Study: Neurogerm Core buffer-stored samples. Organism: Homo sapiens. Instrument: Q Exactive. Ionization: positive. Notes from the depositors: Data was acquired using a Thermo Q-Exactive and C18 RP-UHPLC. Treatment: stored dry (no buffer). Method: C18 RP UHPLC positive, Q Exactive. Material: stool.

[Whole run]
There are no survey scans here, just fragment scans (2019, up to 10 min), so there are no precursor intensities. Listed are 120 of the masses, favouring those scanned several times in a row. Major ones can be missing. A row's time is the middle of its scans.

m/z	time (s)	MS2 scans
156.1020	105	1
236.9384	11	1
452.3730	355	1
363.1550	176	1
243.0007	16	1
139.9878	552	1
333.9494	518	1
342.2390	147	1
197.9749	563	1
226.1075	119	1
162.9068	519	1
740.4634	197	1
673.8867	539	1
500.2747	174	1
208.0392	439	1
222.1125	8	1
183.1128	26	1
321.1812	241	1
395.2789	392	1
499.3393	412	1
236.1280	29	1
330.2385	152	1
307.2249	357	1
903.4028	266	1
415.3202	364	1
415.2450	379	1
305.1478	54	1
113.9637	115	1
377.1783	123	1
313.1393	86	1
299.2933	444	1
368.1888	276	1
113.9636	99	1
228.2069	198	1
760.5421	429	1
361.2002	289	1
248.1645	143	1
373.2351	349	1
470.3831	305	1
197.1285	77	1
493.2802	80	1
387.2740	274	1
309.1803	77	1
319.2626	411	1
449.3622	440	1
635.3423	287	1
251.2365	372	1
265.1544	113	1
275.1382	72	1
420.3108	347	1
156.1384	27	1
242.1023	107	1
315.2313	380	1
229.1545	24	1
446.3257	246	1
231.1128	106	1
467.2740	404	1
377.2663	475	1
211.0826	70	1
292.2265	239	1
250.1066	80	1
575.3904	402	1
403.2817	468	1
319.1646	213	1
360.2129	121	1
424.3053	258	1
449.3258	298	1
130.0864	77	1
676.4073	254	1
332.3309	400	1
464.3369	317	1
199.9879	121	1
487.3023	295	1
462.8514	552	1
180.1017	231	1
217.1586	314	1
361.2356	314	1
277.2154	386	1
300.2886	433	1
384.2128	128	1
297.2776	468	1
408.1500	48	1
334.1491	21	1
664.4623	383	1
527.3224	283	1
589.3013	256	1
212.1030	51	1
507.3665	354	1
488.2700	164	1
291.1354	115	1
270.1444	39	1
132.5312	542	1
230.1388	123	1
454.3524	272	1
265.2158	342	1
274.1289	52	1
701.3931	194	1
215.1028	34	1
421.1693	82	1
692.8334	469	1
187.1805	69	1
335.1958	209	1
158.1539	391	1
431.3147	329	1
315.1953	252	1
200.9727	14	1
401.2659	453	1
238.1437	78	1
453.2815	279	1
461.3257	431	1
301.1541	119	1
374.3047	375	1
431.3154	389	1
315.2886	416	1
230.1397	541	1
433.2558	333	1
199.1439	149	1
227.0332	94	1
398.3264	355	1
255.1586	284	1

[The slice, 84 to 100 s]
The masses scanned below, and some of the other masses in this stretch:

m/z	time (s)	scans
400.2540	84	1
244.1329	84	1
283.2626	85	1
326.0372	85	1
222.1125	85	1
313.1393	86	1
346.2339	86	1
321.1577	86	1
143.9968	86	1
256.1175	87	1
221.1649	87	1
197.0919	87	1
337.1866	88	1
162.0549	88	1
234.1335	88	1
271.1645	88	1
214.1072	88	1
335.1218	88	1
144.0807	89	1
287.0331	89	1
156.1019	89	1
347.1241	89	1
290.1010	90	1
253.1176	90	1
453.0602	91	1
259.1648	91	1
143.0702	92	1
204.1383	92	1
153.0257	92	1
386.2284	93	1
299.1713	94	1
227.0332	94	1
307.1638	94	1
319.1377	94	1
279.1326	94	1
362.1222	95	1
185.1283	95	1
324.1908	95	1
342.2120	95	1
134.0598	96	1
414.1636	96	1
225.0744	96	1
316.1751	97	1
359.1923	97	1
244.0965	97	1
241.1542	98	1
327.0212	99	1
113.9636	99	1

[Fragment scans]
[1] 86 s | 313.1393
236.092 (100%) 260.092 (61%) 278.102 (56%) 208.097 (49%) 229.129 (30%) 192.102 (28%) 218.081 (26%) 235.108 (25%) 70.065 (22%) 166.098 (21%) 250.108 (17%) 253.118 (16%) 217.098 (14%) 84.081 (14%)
C14H21N2O6+; most likely C14H20N2O6 as [M+H]+. No structure assigned. Estimated probability 0.81.
Peak assignments:
  m/z 70.065 C4H8N+
  m/z 84.081 C5H10N+
  m/z 166.098 C10H14O2+•
  m/z 192.102 C11H14NO2+ loss of C3H7NO4
  m/z 208.097 C11H14NO3+ loss of C3H7NO3
  m/z 218.081 C12H12NO3+
  m/z 235.108 C12H15N2O3+ loss of C2H6O3
  m/z 236.092 C12H14NO4+ loss of C2H7NO2
  m/z 250.108 C13H16NO4+ loss of CH5NO2
  m/z 253.118 C12H17N2O4+ loss of C2H4O2
  m/z 260.092 C14H14NO4+ loss of 2 H2O + NH3
  m/z 278.102 C14H16NO5+ loss of H2O + NH3

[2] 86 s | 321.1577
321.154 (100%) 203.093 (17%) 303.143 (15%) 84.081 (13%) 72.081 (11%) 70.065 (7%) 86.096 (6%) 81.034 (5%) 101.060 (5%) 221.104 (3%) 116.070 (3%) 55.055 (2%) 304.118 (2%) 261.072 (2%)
Small ions: 116.070 C5H10NO2+, 86.096 C5H12N+, 84.081 C5H10N+, 72.081 C4H10N+, 70.065 C4H8N+, 55.055 C4H7+. Often a marker: 86.096 (leucine or isoleucine immonium), 84.081 (lysine or pipecolate immonium), 70.065 (proline immonium); isomers are possible.

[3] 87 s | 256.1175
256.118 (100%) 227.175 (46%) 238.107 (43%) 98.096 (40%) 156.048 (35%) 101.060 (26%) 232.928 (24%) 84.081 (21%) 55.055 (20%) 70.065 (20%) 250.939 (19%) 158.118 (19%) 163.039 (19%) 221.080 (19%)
Tentative composition C12H18NO5+. Estimated probability 0.86.
Chance of each structure:
  Velaresol, O=Cc1c(O)cccc1OCCCCC(=O)O as [M+NH4]+ 0.07
  5-(4-amino-3,5-dihydroxy-2-methylphenoxy)pentanoic acid, Cc1c(OCCCCC(=O)O)cc(O)c(N)c1O as [M+H]+ 0.03
  not listed 0.90
Peak assignments:
  m/z 55.055 C4H7+
  m/z 70.065 C4H8N+ loss of C8H10O5
  m/z 84.081 C5H10N+ loss of C7H8O5
  m/z 98.096 C6H12N+ loss of C6H6O5
  m/z 101.060 C5H9O2+ loss of C7H9NO3
  m/z 158.118 C8H16NO2+ loss of C4H2O3
  m/z 163.039 C9H7O3+
  m/z 221.080 C12H13O4+ loss of H2O + NH3
  m/z 238.107 C12H16NO4+ loss of H2O
  m/z 256.118 C12H18NO5+ precursor

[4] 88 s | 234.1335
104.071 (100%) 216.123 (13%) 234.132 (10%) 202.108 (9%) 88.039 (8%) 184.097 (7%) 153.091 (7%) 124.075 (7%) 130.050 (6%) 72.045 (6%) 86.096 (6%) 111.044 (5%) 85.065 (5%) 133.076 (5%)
Tentatively Methyl pantothenate, COC(=O)CCNC(=O)C(O)C(C)(C)CO (C10H19NO5, [M+H]+). Estimated probability 0.63. Class: Carboxylic acids and derivatives.
Chance of each structure for C10H19NO5 [M+H]+:
  Methyl pantothenate, COC(=O)CCNC(=O)C(O)C(C)(C)CO 0.63
  not listed 0.37
Peak assignments:
  m/z 72.045 C3H6NO+ loss of C7H14O4
  m/z 85.065 C5H9O+ loss of C5H11NO4
  m/z 86.096 C5H12N+ loss of C5H8O5
  m/z 88.039 C3H6NO2+ loss of C7H14O3
  m/z 104.071 C4H10NO2+ loss of C6H10O3
  m/z 111.044 C6H7O2+
  m/z 124.075 C7H10NO+
  m/z 130.050 C5H8NO3+ loss of C5H12O2
  m/z 153.091 C9H13O2+
  m/z 184.097 C9H14NO3+
  m/z 202.108 C9H16NO4+ loss of CH4O
  m/z 216.123 C10H18NO4+ loss of H2O
  m/z 234.132 C10H20NO5+ precursor

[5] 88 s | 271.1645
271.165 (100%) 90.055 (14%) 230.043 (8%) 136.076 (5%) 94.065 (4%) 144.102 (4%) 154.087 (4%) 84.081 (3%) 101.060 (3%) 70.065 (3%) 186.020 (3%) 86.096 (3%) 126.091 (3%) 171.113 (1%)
Small ions: 154.087 C8H12NO2+, 144.102 C7H14NO2+, 136.076 C8H10NO+, 126.091 C7H12NO+, 94.065 C6H8N+, 90.055 C3H8NO2+, 86.096 C5H12N+, 84.081 C5H10N+, 70.065 C4H8N+. Often a marker: 136.076 (tyrosine immonium), 86.096 (leucine or isoleucine immonium), 84.081 (lysine or pipecolate immonium); isomers are possible.

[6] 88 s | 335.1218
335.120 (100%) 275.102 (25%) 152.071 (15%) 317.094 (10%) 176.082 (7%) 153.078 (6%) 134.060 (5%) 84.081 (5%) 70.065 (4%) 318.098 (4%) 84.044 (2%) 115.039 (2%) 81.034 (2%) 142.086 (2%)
Elutes with scan 1, and the two masses fit one molecule, C14H20N2O6, as [M+H]+ there and [M+Na]+ here. From this scan alone: Losses from the precursor: C2H4O2 to 275.102. Small ions: 115.039 C5H7O3+, 84.081 C5H10N+, 84.044 C4H6NO+, 81.034 C5H5O+, 70.065 C4H8N+. Often a marker: 84.081 (lysine or pipecolate immonium), 70.065 (proline immonium); isomers are possible.

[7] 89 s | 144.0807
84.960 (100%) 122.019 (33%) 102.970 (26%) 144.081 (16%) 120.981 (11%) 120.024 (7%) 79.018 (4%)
Tentative composition C10H10N+. Much of the strong signal is not assigned to this ion.

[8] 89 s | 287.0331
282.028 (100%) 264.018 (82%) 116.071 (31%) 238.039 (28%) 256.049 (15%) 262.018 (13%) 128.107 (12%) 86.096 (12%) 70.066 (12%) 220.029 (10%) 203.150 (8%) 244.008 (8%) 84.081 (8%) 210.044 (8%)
Small ions: 86.096 C5H12N+, 84.081 C5H10N+, 70.066 C4H8N+.

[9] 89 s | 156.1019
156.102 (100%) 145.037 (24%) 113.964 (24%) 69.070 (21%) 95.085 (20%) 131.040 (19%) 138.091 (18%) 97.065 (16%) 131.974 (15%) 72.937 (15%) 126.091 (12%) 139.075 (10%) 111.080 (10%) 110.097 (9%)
The ion is C8H14NO2+. Estimated probability 0.92.
Peak assignments:
  m/z 69.070 C5H9+ loss of C3H5NO2
  m/z 95.085 C7H11+ loss of CH3NO2
  m/z 97.065 C6H9O+ loss of C2H5NO
  m/z 110.097 C7H12N+ loss of CH2O2
  m/z 111.080 C7H11O+ loss of CH3NO
  m/z 126.091 C7H12NO+ loss of CH2O
  m/z 138.091 C8H12NO+ loss of H2O
  m/z 139.075 C8H11O2+ loss of NH3
  m/z 156.102 C8H14NO2+ precursor

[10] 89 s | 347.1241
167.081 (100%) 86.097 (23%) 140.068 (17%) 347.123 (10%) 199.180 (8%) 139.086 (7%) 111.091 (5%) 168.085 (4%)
Tentative composition C17H19N2O6+. This spectrum alone may not be enough to confirm it. Estimated probability 0.55.
Chance of each structure for C17H18N2O6 [M+H]+:
  O=C(O)c1cc2c([nH]c3ccccc32)c(C(O)CC(O)C(O)CO)n1 (in silico) 0.10
  not listed 0.90
Peak assignments:
  m/z 86.097 C5H12N+
  m/z 111.091 C6H11N2+
  m/z 139.086 C7H11N2O+
  m/z 167.081 C8H11N2O2+ loss of C9H8O4
  m/z 347.123 C17H19N2O6+ precursor

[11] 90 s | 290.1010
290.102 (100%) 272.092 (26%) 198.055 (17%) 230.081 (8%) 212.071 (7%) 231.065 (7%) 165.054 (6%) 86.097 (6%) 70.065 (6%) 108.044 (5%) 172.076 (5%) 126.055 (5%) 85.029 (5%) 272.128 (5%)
Tentative composition C15H16NO5+. Estimated probability 0.81.
Peak assignments:
  m/z 70.065 C4H8N+
  m/z 85.029 C4H5O2+
  m/z 108.044 C6H6NO+ loss of C9H10O4
  m/z 126.055 C6H8NO2+ loss of C9H8O3
  m/z 165.054 C9H9O3+ loss of C6H7NO2
  m/z 172.076 C11H10NO+ loss of C4H6O4
  m/z 198.055 C12H8NO2+ loss of C3H8O3
  m/z 212.071 C13H10NO2+ loss of C2H6O3
  m/z 230.081 C13H12NO3+ loss of C2H4O2
  m/z 231.065 C13H11O4+ loss of C2H5NO
  m/z 272.092 C15H14NO4+ loss of H2O
  m/z 290.102 C15H16NO5+ precursor

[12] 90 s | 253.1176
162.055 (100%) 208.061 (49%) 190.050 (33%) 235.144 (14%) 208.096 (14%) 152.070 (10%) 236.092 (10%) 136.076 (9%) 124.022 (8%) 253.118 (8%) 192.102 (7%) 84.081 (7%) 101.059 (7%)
The ion is C12H17N2O4+. Estimated probability 1.00.
Peak assignments:
  m/z 84.081 C5H10N+ loss of C7H7NO4
  m/z 101.059 C5H9O2+ loss of C7H8N2O2
  m/z 136.076 C8H10NO+ loss of C4H7NO3
  m/z 152.070 C8H10NO2+ loss of C4H7NO2
  m/z 162.055 C9H8NO2+ loss of C3H9NO2
  m/z 190.050 C10H8NO3+
  m/z 192.102 C11H14NO2+ loss of CH3NO2
  m/z 208.061 C10H10NO4+ loss of C2H7N
  m/z 208.096 C11H14NO3+ loss of CH3NO
  m/z 236.092 C12H14NO4+ loss of NH3
  m/z 253.118 C12H17N2O4+ precursor

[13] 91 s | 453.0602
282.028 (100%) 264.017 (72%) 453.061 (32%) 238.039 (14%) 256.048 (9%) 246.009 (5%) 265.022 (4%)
Formula candidates: C18H17N2O10S+ 0.40.

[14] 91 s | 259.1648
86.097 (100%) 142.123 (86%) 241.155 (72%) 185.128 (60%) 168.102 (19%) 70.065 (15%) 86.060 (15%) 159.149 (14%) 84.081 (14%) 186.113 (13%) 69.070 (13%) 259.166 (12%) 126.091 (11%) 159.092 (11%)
C12H23N2O4+; most likely C12H22N2O4 as [M+H]+. No structure assigned. Estimated probability 0.97. Class: Carboxylic acids and derivatives.
Chance of each structure for C12H22N2O4 [M+H]+:
  CCC(=O)NCCCCCNC(=O)CCC(=O)O (in silico) 0.22
  not listed 0.78
Peak assignments:
  m/z 69.070 C5H9+ loss of C7H14N2O4
  m/z 70.065 C4H8N+ loss of C8H15NO4
  m/z 84.081 C5H10N+ loss of C7H13NO4
  m/z 86.060 C4H8NO+ loss of C8H15NO3
  m/z 86.097 C5H12N+ loss of C7H11NO4
  m/z 126.091 C7H12NO+ loss of C5H11NO3
  m/z 142.123 C8H16NO+ loss of C4H7NO3
  m/z 159.092 C10H11N2+
  m/z 159.149 C8H19N2O+ loss of C4H4O3
  m/z 168.102 C9H14NO2+ loss of C3H9NO2
  m/z 185.128 C9H17N2O2+ loss of C3H6O2
  m/z 186.113 C9H16NO3+ loss of C3H7NO
  m/z 241.155 C12H21N2O3+ loss of H2O
  m/z 259.166 C12H23N2O4+ precursor

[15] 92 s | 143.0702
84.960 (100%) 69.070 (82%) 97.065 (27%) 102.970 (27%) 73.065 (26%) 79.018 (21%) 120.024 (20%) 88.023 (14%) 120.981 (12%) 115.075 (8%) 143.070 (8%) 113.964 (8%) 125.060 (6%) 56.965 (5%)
The ion is C7H11O3+. Much of the strong signal is not assigned to this ion.

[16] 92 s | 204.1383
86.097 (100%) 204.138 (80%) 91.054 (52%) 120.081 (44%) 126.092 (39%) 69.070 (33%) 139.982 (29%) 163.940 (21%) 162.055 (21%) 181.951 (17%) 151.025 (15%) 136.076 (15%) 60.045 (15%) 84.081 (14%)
C13H18NO+; most likely C13H17NO as [M+H]+. No structure assigned. Estimated probability 0.84. Class: Benzene and substituted derivatives.
Chance of each structure for C13H17NO [M+H]+:
  2-phenyl-1-piperidin-1-ylethanone, O=C(Cc1ccccc1)N1CCCCC1 0.14
  N-(2-cyclopropylethyl)-2-phenylacetamide, O=C(Cc1ccccc1)NCCC1CC1 0.04
  not listed 0.82
Peak assignments:
  m/z 60.045 C2H6NO+ loss of C11H12
  m/z 69.070 C5H9+ loss of C8H9NO
  m/z 84.081 C5H10N+ loss of C8H8O
  m/z 86.097 C5H12N+ loss of C8H6O
  m/z 91.054 C7H7+ loss of C6H11NO
  m/z 120.081 C8H10N+ loss of C5H8O
  m/z 126.092 C7H12NO+ loss of C6H6
  m/z 136.076 C8H10NO+ loss of C5H8
  m/z 204.138 C13H18NO+ precursor

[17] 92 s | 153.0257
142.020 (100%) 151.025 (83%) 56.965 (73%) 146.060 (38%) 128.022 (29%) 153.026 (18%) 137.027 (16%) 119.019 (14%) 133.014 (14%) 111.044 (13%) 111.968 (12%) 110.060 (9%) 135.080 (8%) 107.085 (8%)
No annotation.

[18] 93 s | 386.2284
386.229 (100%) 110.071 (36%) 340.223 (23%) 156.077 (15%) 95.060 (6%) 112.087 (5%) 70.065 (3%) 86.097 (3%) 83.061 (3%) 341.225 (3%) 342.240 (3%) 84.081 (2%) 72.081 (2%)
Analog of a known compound (CCCCCC(C)NC(Cc1cnc[nH]1)C(=O)O); mass difference +132.0423, +C5H8O4. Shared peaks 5, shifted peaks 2. Ion C18H32N3O6+, neutral C18H31N3O6. Treat the relationship as a lead only.
Peak assignments:
  m/z 83.061 C4H7N2+
  m/z 95.060 C5H7N2+
  m/z 110.071 C5H8N3+
  m/z 112.087 C5H10N3+
  m/z 156.077 C6H10N3O2+
  m/z 340.223 C17H30N3O4+ loss of CH2O2
  m/z 342.240 C17H32N3O4+ loss of CO2
  m/z 386.229 C18H32N3O6+ precursor

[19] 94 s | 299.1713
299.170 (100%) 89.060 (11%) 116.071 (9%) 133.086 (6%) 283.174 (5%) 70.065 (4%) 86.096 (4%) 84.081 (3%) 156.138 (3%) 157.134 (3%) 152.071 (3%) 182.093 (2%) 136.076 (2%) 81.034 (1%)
Formula candidates: C13H23N4O4+ 0.80. If right, neutral C13H22N4O4, [M+H]+. If C13H23N4O4+: fragments: 182.093 C8H12N3O2+, 157.134 C8H17N2O+, 156.138 C9H18NO+, 152.071 C8H10NO2+, 136.076 C8H10NO+, 133.086 C6H13O3+, 116.071 C5H10NO2+, 89.060 C4H9O2+, 86.096 C5H12N+, 84.081 C5H10N+, 81.034 C5H5O+, 70.065 C4H8N+.

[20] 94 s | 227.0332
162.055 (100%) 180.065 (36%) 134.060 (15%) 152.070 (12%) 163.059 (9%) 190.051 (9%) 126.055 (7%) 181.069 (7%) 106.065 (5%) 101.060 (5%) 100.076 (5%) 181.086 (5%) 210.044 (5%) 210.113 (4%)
Unknown.

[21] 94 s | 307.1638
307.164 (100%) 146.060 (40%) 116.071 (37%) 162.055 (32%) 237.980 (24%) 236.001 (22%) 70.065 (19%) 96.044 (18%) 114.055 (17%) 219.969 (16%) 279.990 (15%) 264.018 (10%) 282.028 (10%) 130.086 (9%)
Tentative composition C16H23N2O4+. A better scan would help confirm this. Estimated probability 0.52.
Peak assignments:
  m/z 70.065 C4H8N+
  m/z 96.044 C5H6NO+
  m/z 114.055 C5H8NO2+ loss of C11H15NO2
  m/z 116.071 C5H10NO2+ loss of C11H13NO2
  m/z 130.086 C6H12NO2+ loss of C10H11NO2
  m/z 146.060 C9H8NO+ loss of C7H15NO3
  m/z 162.055 C9H8NO2+ loss of C7H15NO2
  m/z 307.164 C16H23N2O4+ precursor

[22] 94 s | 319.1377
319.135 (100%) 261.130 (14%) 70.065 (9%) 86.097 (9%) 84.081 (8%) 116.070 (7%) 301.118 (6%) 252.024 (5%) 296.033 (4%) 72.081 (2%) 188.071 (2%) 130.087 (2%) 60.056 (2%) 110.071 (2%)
Small ions: 130.087 C6H12NO2+, 116.070 C5H10NO2+, 110.071 C5H8N3+, 86.097 C5H12N+, 84.081 C5H10N+, 72.081 C4H10N+, 70.065 C4H8N+. Often a marker: 86.097 (leucine or isoleucine immonium), 84.081 (lysine or pipecolate immonium), 70.065 (proline immonium); isomers are possible.

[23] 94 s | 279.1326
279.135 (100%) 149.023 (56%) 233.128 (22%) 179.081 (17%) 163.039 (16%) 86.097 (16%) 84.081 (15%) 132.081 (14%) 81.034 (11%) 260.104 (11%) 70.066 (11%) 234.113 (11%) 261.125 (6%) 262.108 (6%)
Level 4: C14H18N2O4 | [M+H]+.
Peak assignments:
  m/z 70.066 C4H8N+
  m/z 81.034 C5H5O+ loss of C9H14N2O3
  m/z 84.081 C5H10N+ loss of C9H9NO4
  m/z 86.097 C5H12N+ loss of C9H7NO4
  m/z 132.081 C9H10N+ loss of C5H9NO4
  m/z 149.023 C8H5O3+ loss of C6H14N2O
  m/z 163.039 C9H7O3+ loss of C5H12N2O
  m/z 179.081 C9H11N2O2+ loss of C5H8O2
  m/z 233.128 C13H17N2O2+ loss of CH2O2
  m/z 234.113 C13H16NO3+ loss of CH3NO
  m/z 261.125 C14H17N2O3+ loss of H2O
  m/z 262.108 C14H16NO4+ loss of NH3
  m/z 279.135 C14H19N2O4+ precursor

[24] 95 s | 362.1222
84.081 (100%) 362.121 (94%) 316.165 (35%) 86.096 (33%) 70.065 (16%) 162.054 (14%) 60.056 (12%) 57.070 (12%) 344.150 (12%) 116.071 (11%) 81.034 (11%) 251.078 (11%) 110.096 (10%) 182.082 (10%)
Small ions: 116.071 C5H10NO2+, 110.096 C7H12N+, 86.096 C5H12N+, 84.081 C5H10N+, 70.065 C4H8N+, 57.070 C4H9+. Often a marker: 86.096 (leucine or isoleucine immonium), 84.081 (lysine or pipecolate immonium), 70.065 (proline immonium); isomers are possible.

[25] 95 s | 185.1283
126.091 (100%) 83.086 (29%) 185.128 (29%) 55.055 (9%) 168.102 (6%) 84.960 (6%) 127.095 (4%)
The ion is C9H17N2O2+. Estimated probability 0.94.
Peak assignments:
  m/z 55.055 C4H7+ loss of C5H10N2O2
  m/z 83.086 C6H11+ loss of C3H6N2O2
  m/z 126.091 C7H12NO+ loss of C2H5NO
  m/z 168.102 C9H14NO2+ loss of NH3
  m/z 185.128 C9H17N2O2+ precursor

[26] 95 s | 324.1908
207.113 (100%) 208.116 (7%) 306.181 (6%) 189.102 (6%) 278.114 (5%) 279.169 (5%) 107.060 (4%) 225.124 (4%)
Tentative composition C16H26N3O4+. Estimated probability 0.79.
Peak assignments:
  m/z 107.060 C6H7N2+
  m/z 189.102 C11H13N2O+ loss of C5H13NO3
  m/z 207.113 C11H15N2O2+ loss of C5H11NO2
  m/z 225.124 C11H17N2O3+ loss of C5H9NO
  m/z 279.169 C15H23N2O3+ loss of CH3NO
  m/z 306.181 C16H24N3O3+ loss of H2O

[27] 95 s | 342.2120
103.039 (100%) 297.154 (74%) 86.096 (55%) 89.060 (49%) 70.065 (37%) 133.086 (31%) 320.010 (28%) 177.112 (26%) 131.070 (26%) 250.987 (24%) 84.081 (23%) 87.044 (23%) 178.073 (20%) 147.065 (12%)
The ion is C14H32NO8+. Estimated probability 0.94.
Peak assignments:
  m/z 87.044 C4H7O2+
  m/z 89.060 C4H9O2+
  m/z 103.039 C4H7O3+
  m/z 131.070 C6H11O3+
  m/z 133.086 C6H13O3+
  m/z 147.065 C6H11O4+
  m/z 177.112 C8H17O4+ loss of C6H15NO4
  m/z 297.154 C12H25O8+ loss of C2H7N

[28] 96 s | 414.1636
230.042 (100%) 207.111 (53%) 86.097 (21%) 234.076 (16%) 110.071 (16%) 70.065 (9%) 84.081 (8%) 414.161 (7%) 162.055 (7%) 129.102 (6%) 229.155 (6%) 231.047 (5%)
Small ions: 129.102 C6H13N2O+, 86.097 C5H12N+, 84.081 C5H10N+, 70.065 C4H8N+. Often a marker: 86.097 (leucine or isoleucine immonium); isomers are possible.

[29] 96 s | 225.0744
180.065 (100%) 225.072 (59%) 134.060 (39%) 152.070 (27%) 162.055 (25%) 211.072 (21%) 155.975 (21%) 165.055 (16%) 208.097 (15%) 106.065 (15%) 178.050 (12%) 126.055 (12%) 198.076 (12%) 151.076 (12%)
Small ions: 106.065 C7H8N+.

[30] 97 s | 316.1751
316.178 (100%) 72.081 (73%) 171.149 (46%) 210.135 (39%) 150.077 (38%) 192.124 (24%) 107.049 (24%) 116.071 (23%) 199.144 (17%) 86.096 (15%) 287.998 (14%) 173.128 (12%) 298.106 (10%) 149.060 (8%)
Small ions: 116.071 C5H10NO2+, 86.096 C5H12N+, 72.081 C4H10N+. Often a marker: 86.096 (leucine or isoleucine immonium); isomers are possible.

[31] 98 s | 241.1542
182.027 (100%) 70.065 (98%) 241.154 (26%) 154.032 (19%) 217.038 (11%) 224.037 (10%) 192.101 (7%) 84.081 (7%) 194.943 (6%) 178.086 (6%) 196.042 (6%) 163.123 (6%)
The ion is C12H21N2O3+. A better scan would help confirm this. Much of the strong signal is not assigned to this ion.

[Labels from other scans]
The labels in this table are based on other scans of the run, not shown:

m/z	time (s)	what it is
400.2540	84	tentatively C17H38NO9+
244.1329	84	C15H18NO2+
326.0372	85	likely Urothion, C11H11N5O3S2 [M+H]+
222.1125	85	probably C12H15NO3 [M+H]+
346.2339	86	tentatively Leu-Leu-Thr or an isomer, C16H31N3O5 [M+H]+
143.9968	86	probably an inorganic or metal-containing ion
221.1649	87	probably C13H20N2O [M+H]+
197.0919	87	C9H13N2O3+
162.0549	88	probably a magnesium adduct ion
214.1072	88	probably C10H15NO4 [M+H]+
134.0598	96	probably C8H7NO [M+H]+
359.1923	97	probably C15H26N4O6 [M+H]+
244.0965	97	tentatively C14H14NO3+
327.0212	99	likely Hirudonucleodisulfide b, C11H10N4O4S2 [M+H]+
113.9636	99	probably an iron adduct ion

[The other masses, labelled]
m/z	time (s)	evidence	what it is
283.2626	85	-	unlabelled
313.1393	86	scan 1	probably C14H20N2O6 [M+H]+
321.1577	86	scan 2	unlabelled
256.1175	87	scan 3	tentatively C12H18NO5+
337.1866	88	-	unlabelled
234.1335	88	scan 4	tentatively Methyl pantothenate, C10H19NO5 [M+H]+
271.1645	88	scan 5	unlabelled
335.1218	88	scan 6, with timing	probably [M+Na]+ of the molecule that gives 313.1393 (C14H20N2O6)
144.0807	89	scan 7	tentatively C10H10N+ (the spectrum may be mixed)
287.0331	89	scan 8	unlabelled
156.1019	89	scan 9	C8H14NO2+
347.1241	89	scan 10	tentatively C17H19N2O6+
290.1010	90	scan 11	tentatively C15H16NO5+
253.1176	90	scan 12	C12H17N2O4+
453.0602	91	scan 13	unlabelled
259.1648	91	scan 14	probably C12H22N2O4 [M+H]+
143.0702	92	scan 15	probably C7H11O3+ (the spectrum may be mixed)
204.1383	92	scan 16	probably C13H17NO [M+H]+
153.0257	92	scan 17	unlabelled
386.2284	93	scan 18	C18H32N3O6+
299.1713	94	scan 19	unlabelled
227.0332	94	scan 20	unlabelled
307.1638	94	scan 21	tentatively C16H23N2O4+
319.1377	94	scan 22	unlabelled
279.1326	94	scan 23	probably C14H18N2O4 [M+H]+
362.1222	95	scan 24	unlabelled
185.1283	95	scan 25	C9H17N2O2+
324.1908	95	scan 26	tentatively C16H26N3O4+
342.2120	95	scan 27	C14H32NO8+
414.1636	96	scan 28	unlabelled
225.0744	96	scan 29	unlabelled
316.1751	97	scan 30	unlabelled
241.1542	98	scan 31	probably C12H21N2O3+ (the spectrum may be mixed)

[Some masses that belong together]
- At 86 s, 2 masses probably come from one molecule, C14H20N2O6: 313.1393 [M+H]+ and 335.1218 [M+Na]+.